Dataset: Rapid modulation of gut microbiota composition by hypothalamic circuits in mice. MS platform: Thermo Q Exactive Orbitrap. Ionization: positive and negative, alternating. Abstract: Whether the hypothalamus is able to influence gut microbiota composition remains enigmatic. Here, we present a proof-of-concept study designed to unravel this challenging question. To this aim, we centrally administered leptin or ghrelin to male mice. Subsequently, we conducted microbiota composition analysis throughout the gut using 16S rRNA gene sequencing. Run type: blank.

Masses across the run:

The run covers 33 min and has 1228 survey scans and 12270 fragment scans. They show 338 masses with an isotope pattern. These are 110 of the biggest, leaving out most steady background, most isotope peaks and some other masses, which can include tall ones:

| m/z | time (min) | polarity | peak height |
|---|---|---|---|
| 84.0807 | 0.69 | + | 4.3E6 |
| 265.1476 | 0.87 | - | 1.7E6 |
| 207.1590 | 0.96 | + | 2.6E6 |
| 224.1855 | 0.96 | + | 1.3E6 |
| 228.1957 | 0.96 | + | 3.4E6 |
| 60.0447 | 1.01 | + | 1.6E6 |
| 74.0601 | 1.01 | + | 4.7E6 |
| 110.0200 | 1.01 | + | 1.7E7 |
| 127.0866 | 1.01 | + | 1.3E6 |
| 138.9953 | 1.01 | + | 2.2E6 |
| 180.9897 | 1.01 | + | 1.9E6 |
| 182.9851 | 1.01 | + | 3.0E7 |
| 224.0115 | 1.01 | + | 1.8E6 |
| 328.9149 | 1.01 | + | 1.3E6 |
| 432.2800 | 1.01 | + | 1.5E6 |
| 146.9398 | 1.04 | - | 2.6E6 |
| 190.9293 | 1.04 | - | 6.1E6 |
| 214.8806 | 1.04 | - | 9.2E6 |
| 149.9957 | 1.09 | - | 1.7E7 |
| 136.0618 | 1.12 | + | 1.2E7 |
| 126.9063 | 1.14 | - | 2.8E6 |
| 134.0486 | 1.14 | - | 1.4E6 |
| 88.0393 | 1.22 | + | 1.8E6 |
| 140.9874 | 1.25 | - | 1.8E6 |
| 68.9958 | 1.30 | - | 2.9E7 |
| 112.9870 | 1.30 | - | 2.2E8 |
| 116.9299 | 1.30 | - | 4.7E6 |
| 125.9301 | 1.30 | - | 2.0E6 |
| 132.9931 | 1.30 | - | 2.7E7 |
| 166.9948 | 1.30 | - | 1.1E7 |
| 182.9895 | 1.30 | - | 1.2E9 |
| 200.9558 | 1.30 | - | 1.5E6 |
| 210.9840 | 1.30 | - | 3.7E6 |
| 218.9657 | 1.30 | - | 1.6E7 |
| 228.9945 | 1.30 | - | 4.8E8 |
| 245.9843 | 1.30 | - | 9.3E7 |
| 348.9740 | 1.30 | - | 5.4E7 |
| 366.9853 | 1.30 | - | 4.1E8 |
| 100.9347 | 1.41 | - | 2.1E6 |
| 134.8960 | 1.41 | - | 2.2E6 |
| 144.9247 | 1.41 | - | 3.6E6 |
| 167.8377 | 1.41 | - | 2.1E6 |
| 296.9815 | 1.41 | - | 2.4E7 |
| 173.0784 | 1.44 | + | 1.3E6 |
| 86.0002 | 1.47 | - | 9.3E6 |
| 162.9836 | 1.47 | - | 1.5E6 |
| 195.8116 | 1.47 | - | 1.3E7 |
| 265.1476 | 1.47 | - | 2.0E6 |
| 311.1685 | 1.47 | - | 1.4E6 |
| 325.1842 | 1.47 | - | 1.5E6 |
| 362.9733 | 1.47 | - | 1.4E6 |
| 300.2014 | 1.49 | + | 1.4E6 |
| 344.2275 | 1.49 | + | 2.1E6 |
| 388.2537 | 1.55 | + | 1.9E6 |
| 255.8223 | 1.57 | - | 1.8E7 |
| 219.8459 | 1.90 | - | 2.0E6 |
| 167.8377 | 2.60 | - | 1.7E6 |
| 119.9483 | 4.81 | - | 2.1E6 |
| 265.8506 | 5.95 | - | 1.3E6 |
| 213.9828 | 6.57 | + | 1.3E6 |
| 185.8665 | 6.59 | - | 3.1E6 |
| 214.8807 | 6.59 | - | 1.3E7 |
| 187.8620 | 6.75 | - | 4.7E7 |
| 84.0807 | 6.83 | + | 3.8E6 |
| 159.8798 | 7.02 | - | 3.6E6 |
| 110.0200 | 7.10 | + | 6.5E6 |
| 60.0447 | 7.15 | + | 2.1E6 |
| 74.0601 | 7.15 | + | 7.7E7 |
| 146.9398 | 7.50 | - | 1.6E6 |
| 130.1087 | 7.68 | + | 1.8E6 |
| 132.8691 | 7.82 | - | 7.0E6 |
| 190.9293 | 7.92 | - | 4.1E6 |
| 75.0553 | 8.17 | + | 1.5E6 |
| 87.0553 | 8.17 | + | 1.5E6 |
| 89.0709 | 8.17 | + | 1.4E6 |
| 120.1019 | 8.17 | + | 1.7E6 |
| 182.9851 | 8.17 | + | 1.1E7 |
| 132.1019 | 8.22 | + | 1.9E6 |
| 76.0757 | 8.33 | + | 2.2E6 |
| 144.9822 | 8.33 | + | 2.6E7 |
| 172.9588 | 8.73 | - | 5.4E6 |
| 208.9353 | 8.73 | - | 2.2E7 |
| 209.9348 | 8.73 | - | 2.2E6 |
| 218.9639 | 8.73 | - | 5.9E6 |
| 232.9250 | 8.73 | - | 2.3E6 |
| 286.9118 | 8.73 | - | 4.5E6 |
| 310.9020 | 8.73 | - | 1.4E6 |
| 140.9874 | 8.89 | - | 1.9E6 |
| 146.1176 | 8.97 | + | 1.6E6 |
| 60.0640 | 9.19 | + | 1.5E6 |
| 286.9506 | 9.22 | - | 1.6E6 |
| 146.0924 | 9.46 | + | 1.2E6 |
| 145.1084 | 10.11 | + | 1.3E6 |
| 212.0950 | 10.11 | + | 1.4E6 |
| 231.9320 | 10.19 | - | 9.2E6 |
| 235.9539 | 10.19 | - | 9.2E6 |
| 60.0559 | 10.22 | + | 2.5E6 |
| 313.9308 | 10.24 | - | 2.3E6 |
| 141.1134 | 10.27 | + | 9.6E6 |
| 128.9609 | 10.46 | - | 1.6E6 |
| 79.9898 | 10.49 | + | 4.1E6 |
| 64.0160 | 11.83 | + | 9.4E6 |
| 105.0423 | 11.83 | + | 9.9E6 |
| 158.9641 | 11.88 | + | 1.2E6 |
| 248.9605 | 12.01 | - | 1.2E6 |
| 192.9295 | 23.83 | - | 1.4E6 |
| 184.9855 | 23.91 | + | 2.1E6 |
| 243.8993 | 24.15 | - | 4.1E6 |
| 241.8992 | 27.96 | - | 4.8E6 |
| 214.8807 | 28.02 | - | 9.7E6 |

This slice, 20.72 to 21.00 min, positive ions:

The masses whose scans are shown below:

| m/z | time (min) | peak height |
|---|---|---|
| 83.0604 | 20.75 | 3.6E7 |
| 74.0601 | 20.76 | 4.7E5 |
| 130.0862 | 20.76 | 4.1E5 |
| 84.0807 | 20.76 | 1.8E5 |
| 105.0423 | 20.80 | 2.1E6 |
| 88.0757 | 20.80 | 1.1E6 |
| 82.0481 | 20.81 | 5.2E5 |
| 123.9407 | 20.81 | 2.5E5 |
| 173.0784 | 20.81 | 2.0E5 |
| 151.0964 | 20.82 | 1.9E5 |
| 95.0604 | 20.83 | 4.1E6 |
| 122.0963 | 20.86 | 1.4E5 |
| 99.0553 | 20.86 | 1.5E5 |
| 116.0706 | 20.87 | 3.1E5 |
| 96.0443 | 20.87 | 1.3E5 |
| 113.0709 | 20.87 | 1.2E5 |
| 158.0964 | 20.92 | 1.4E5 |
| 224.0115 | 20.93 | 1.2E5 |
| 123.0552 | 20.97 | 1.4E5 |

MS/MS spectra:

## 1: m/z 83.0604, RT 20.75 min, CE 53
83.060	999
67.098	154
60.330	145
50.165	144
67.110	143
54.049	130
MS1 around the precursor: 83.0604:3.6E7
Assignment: Ion formula C4H7N2+; adduct and structure open. This scan alone may not settle the call.

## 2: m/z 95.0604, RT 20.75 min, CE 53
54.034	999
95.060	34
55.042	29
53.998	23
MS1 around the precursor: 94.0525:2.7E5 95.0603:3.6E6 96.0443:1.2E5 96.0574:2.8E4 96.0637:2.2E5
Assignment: Ion formula C5H7N2+; adduct and structure open. Confidence 1.00.
Peaks: m/z 54.034 C3H4N+; m/z 95.060 precursor

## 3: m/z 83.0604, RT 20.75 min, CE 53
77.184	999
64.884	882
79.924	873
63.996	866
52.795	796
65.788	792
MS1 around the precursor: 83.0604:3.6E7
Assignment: Ion formula C4H7N2+; adduct and structure open. This scan alone may not settle the call. Much of the strong signal is not assigned to this ion.

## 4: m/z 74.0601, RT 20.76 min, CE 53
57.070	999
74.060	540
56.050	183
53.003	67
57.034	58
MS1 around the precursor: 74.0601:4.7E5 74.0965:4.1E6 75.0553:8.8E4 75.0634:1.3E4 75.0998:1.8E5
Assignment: C3H8NO+; most likely C3H7NO as [M+H]+. No structure assigned. The spectrum may be mixed.

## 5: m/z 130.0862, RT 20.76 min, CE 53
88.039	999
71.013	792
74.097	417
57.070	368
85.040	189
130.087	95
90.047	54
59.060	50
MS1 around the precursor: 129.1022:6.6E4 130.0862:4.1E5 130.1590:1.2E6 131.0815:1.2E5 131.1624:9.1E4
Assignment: C6H12NO2+; most likely C6H11NO2 as [M+H]+. No structure assigned. Confidence 0.94.
Ranked candidates for C6H11NO2 [M+H]+: CC(C)NC(=O)C=CO (in silico), p=0.09; 3-propoxyprop-2-enamide, CCCOC=CC(N)=O, p=0.03; 3-hydroxy-N-propylprop-2-enamide, CCCNC(=O)C=CO, p=0.03; something else, p=0.85
Peaks: m/z 57.070 C4H9+; m/z 71.013 C3H3O2+; m/z 74.097 C4H12N+; m/z 88.039 C3H6NO2+; m/z 130.087 precursor

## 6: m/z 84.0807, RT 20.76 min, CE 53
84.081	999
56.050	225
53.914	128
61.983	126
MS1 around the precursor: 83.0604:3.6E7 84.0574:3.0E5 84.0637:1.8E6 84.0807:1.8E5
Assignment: C5H10N+; most likely C5H9N as [M+H]+. No structure assigned. The spectrum may be mixed.

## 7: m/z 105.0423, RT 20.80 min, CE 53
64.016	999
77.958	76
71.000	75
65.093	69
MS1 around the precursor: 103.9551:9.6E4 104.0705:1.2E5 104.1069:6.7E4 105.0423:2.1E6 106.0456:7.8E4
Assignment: Ion formula C4H6N2Na+; adduct and structure open. This ion alone may not settle the call. Confidence 0.98.
Peaks: m/z 64.016 C2H3NNa+

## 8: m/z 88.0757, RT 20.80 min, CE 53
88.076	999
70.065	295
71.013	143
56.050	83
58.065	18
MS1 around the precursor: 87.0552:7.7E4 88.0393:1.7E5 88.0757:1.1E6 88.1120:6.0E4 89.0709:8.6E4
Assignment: C4H10NO+; most likely C4H9NO as [M+H]+. No structure assigned. Confidence 0.96.
Ranked candidates for C4H9NO [M+H]+: 2-(1-Aziridinyl)ethanol, OCCN1CC1, p=0.29; Morpholine, C1COCCN1, p=0.09; N-butan-2-ylidenehydroxylamine, CCC(C)=NO, p=0.08; butanal oxime, CCCC=NO, p=0.08; something else, p=0.46
Peaks: m/z 56.050 C3H6N+; m/z 58.065 C3H8N+; m/z 70.065 C4H8N+; m/z 88.076 precursor

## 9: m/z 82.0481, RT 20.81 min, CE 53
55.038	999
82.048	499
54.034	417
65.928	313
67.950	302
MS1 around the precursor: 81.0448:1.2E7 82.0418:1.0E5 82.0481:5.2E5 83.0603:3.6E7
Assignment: Ion formula C4H5N2+; adduct and structure open. What was isolated is the M+1 isotope of that ion.

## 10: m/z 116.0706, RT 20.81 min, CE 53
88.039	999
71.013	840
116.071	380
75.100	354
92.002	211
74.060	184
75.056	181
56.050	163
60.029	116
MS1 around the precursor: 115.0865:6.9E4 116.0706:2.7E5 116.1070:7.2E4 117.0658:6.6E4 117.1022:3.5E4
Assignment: C5H10NO2+; most likely C5H9NO2 as [M+H]+. No structure assigned. Confidence 0.88.
Ranked candidates for C5H9NO2 [M+H]+: 3-ethoxyprop-2-enamide, CCOC=CC(N)=O, p=0.11; something else, p=0.89
Peaks: m/z 56.050 C3H6N+; m/z 71.013 C3H3O2+; m/z 74.060 C3H8NO+; m/z 88.039 C3H6NO2+; m/z 116.071 precursor

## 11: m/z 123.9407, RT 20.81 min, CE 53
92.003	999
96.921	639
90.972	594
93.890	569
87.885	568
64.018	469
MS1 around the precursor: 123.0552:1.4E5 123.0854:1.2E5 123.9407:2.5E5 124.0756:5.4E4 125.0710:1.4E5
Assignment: Reads as inorganic or metal-containing ion. Confidence 0.65.

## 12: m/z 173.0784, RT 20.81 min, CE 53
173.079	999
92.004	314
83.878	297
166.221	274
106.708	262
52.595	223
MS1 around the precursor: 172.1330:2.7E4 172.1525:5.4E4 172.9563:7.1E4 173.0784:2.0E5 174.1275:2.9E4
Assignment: Ion formula C6H14NaO4+; adduct and structure open. This ion alone may not settle the call. Much of the strong signal is not assigned to this ion.

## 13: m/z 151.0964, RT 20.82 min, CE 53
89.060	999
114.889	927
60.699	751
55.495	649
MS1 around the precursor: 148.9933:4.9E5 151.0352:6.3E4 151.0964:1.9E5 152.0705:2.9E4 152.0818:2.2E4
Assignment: Ion formula C6H15O4+; adduct and structure open. This scan alone may not settle the call. Much of the strong signal is not assigned to this ion.

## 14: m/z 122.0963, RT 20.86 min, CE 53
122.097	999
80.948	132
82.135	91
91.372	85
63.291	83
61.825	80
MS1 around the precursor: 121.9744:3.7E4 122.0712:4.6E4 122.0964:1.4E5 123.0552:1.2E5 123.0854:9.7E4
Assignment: Ion formula C8H12N+; adduct and structure open. This scan alone may not settle the call.

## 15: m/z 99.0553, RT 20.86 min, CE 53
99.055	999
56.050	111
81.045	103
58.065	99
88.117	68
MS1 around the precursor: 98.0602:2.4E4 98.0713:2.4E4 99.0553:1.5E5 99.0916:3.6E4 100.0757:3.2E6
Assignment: C4H7N2O+; most likely C4H6N2O as [M+H]+. No structure assigned. Confidence 0.73.
Ranked candidates: 1H-imidazol-5-ylmethanol, OCc1cnc[nH]1 as [M+H]+, p=0.09; NC1CCN(O)C1=O as [M+H-H2O]+, p=0.03; something else, p=0.88
Peaks: m/z 56.050 C3H6N+; m/z 81.045 C4H5N2+; m/z 99.055 precursor

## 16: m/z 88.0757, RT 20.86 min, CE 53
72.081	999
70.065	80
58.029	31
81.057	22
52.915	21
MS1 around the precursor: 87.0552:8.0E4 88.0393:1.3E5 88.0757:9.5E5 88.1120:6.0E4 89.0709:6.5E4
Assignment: Ion formula C4H10NO+; adduct and structure open.

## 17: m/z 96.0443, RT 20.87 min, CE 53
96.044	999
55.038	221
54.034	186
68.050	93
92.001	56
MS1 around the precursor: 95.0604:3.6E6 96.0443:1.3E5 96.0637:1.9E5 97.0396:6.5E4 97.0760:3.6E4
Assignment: Ion formula C5H6NO+; adduct and structure open. Confidence 0.95. The spectrum may be mixed.
Peaks: m/z 54.034 C3H4N+; m/z 68.050 C4H6N+; m/z 96.044 precursor

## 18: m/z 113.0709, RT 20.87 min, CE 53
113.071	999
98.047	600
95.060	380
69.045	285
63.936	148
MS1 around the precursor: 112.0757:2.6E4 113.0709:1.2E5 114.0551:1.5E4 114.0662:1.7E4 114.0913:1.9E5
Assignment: Ion formula C5H9N2O+; adduct and structure open. Confidence 0.99.
Peaks: m/z 69.045 C3H5N2+; m/z 95.060 C5H7N2+; m/z 113.071 precursor

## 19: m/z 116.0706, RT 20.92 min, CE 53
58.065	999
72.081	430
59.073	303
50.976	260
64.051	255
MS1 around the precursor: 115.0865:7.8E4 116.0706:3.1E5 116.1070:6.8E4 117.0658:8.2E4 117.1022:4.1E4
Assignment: C5H10NO2+; most likely C5H9NO2 as [M+H]+. No structure assigned. Confidence 0.73.
Peaks: m/z 58.065 C3H8N+; m/z 72.081 C4H10N+

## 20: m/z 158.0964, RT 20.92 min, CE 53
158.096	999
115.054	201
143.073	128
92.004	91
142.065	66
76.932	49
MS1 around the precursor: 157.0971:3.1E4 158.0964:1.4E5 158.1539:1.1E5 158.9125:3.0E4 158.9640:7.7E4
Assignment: C11H12N+; most likely C11H11N as [M+H]+. No structure assigned. Confidence 0.93.
Ranked candidates for C11H11N [M+H]+: 2,6-Dimethylquinoline, Cc1ccc2nc(C)ccc2c1, p=0.26; 2,4-dimethylquinoline, Cc1cc(C)c2ccccc2n1, p=0.09; something else, p=0.65
Peaks: m/z 115.054 C9H7+; m/z 142.065 C10H8N+; m/z 143.073 C10H9N+•; m/z 158.096 precursor

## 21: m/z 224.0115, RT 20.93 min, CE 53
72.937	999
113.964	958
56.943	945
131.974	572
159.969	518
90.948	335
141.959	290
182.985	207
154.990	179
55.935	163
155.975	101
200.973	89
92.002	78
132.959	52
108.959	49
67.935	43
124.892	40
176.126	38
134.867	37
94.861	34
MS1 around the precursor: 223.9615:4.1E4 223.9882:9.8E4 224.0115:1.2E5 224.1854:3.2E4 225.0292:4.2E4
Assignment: Reads as inorganic or metal-containing ion. Confidence 0.80. The spectrum may be mixed.

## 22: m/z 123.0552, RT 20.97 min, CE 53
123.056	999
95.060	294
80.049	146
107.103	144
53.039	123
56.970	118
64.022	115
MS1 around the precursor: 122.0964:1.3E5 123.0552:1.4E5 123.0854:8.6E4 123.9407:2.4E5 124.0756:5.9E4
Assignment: Ion formula C6H7N2O+; adduct and structure open. Confidence 1.00.
Ranked candidates for C6H8N2O2 [M+H-H2O]+: gaboxadol, Oc1noc2c1CCNC2, p=0.29; something else, p=0.71
Peaks: m/z 53.039 C4H5+; m/z 80.049 C5H6N+; m/z 95.060 C5H7N2+; m/z 123.056 precursor

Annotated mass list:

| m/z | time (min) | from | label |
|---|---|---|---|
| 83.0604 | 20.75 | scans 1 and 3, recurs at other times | probably C4H7N2+ (perhaps background, or a peak's tail) |
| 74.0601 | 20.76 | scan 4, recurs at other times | probably C3H7NO [M+H]+ (the spectrum may be mixed) (perhaps background, or a peak's tail) |
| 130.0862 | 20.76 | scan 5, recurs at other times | probably C6H11NO2 [M+H]+ (perhaps background, or a peak's tail) |
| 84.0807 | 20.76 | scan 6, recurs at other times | probably C5H9N [M+H]+ (the spectrum may be mixed) (perhaps background, or a peak's tail) |
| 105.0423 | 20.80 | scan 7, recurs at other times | probably C4H6N2Na+ (perhaps background, or a peak's tail) |
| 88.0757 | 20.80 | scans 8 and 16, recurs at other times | probably C4H9NO [M+H]+ (perhaps background, or a peak's tail) |
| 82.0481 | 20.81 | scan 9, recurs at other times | perhaps an isotope peak of C4H5N2+ (perhaps background, or a peak's tail) |
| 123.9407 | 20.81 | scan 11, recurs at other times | probably an inorganic or metal-containing ion (perhaps background, or a peak's tail) |
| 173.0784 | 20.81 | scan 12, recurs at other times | probably C6H14NaO4+ (the spectrum may be mixed) (perhaps background, or a peak's tail) |
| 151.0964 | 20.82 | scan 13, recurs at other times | probably C6H15O4+ (the spectrum may be mixed) (perhaps background, or a peak's tail) |
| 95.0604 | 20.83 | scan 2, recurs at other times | C5H7N2+ (perhaps background, or a peak's tail) |
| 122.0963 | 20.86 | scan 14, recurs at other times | probably C8H12N+ (perhaps background, or a peak's tail) |
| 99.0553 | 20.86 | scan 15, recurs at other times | probably C4H6N2O [M+H]+ (perhaps background, or a peak's tail) |
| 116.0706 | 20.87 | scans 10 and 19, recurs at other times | probably C5H9NO2 [M+H]+ (perhaps background, or a peak's tail) |
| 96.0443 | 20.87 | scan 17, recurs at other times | C5H6NO+ (the spectrum may be mixed) (perhaps background, or a peak's tail) |
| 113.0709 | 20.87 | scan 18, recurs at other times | C5H9N2O+ (perhaps background, or a peak's tail) |
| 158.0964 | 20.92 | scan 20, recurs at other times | probably C11H11N [M+H]+ (perhaps background, or a peak's tail) |
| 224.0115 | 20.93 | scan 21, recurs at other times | probably an inorganic or metal-containing ion (perhaps background, or a peak's tail) |
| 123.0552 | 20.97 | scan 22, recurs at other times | C6H7N2O+ (perhaps background, or a peak's tail) |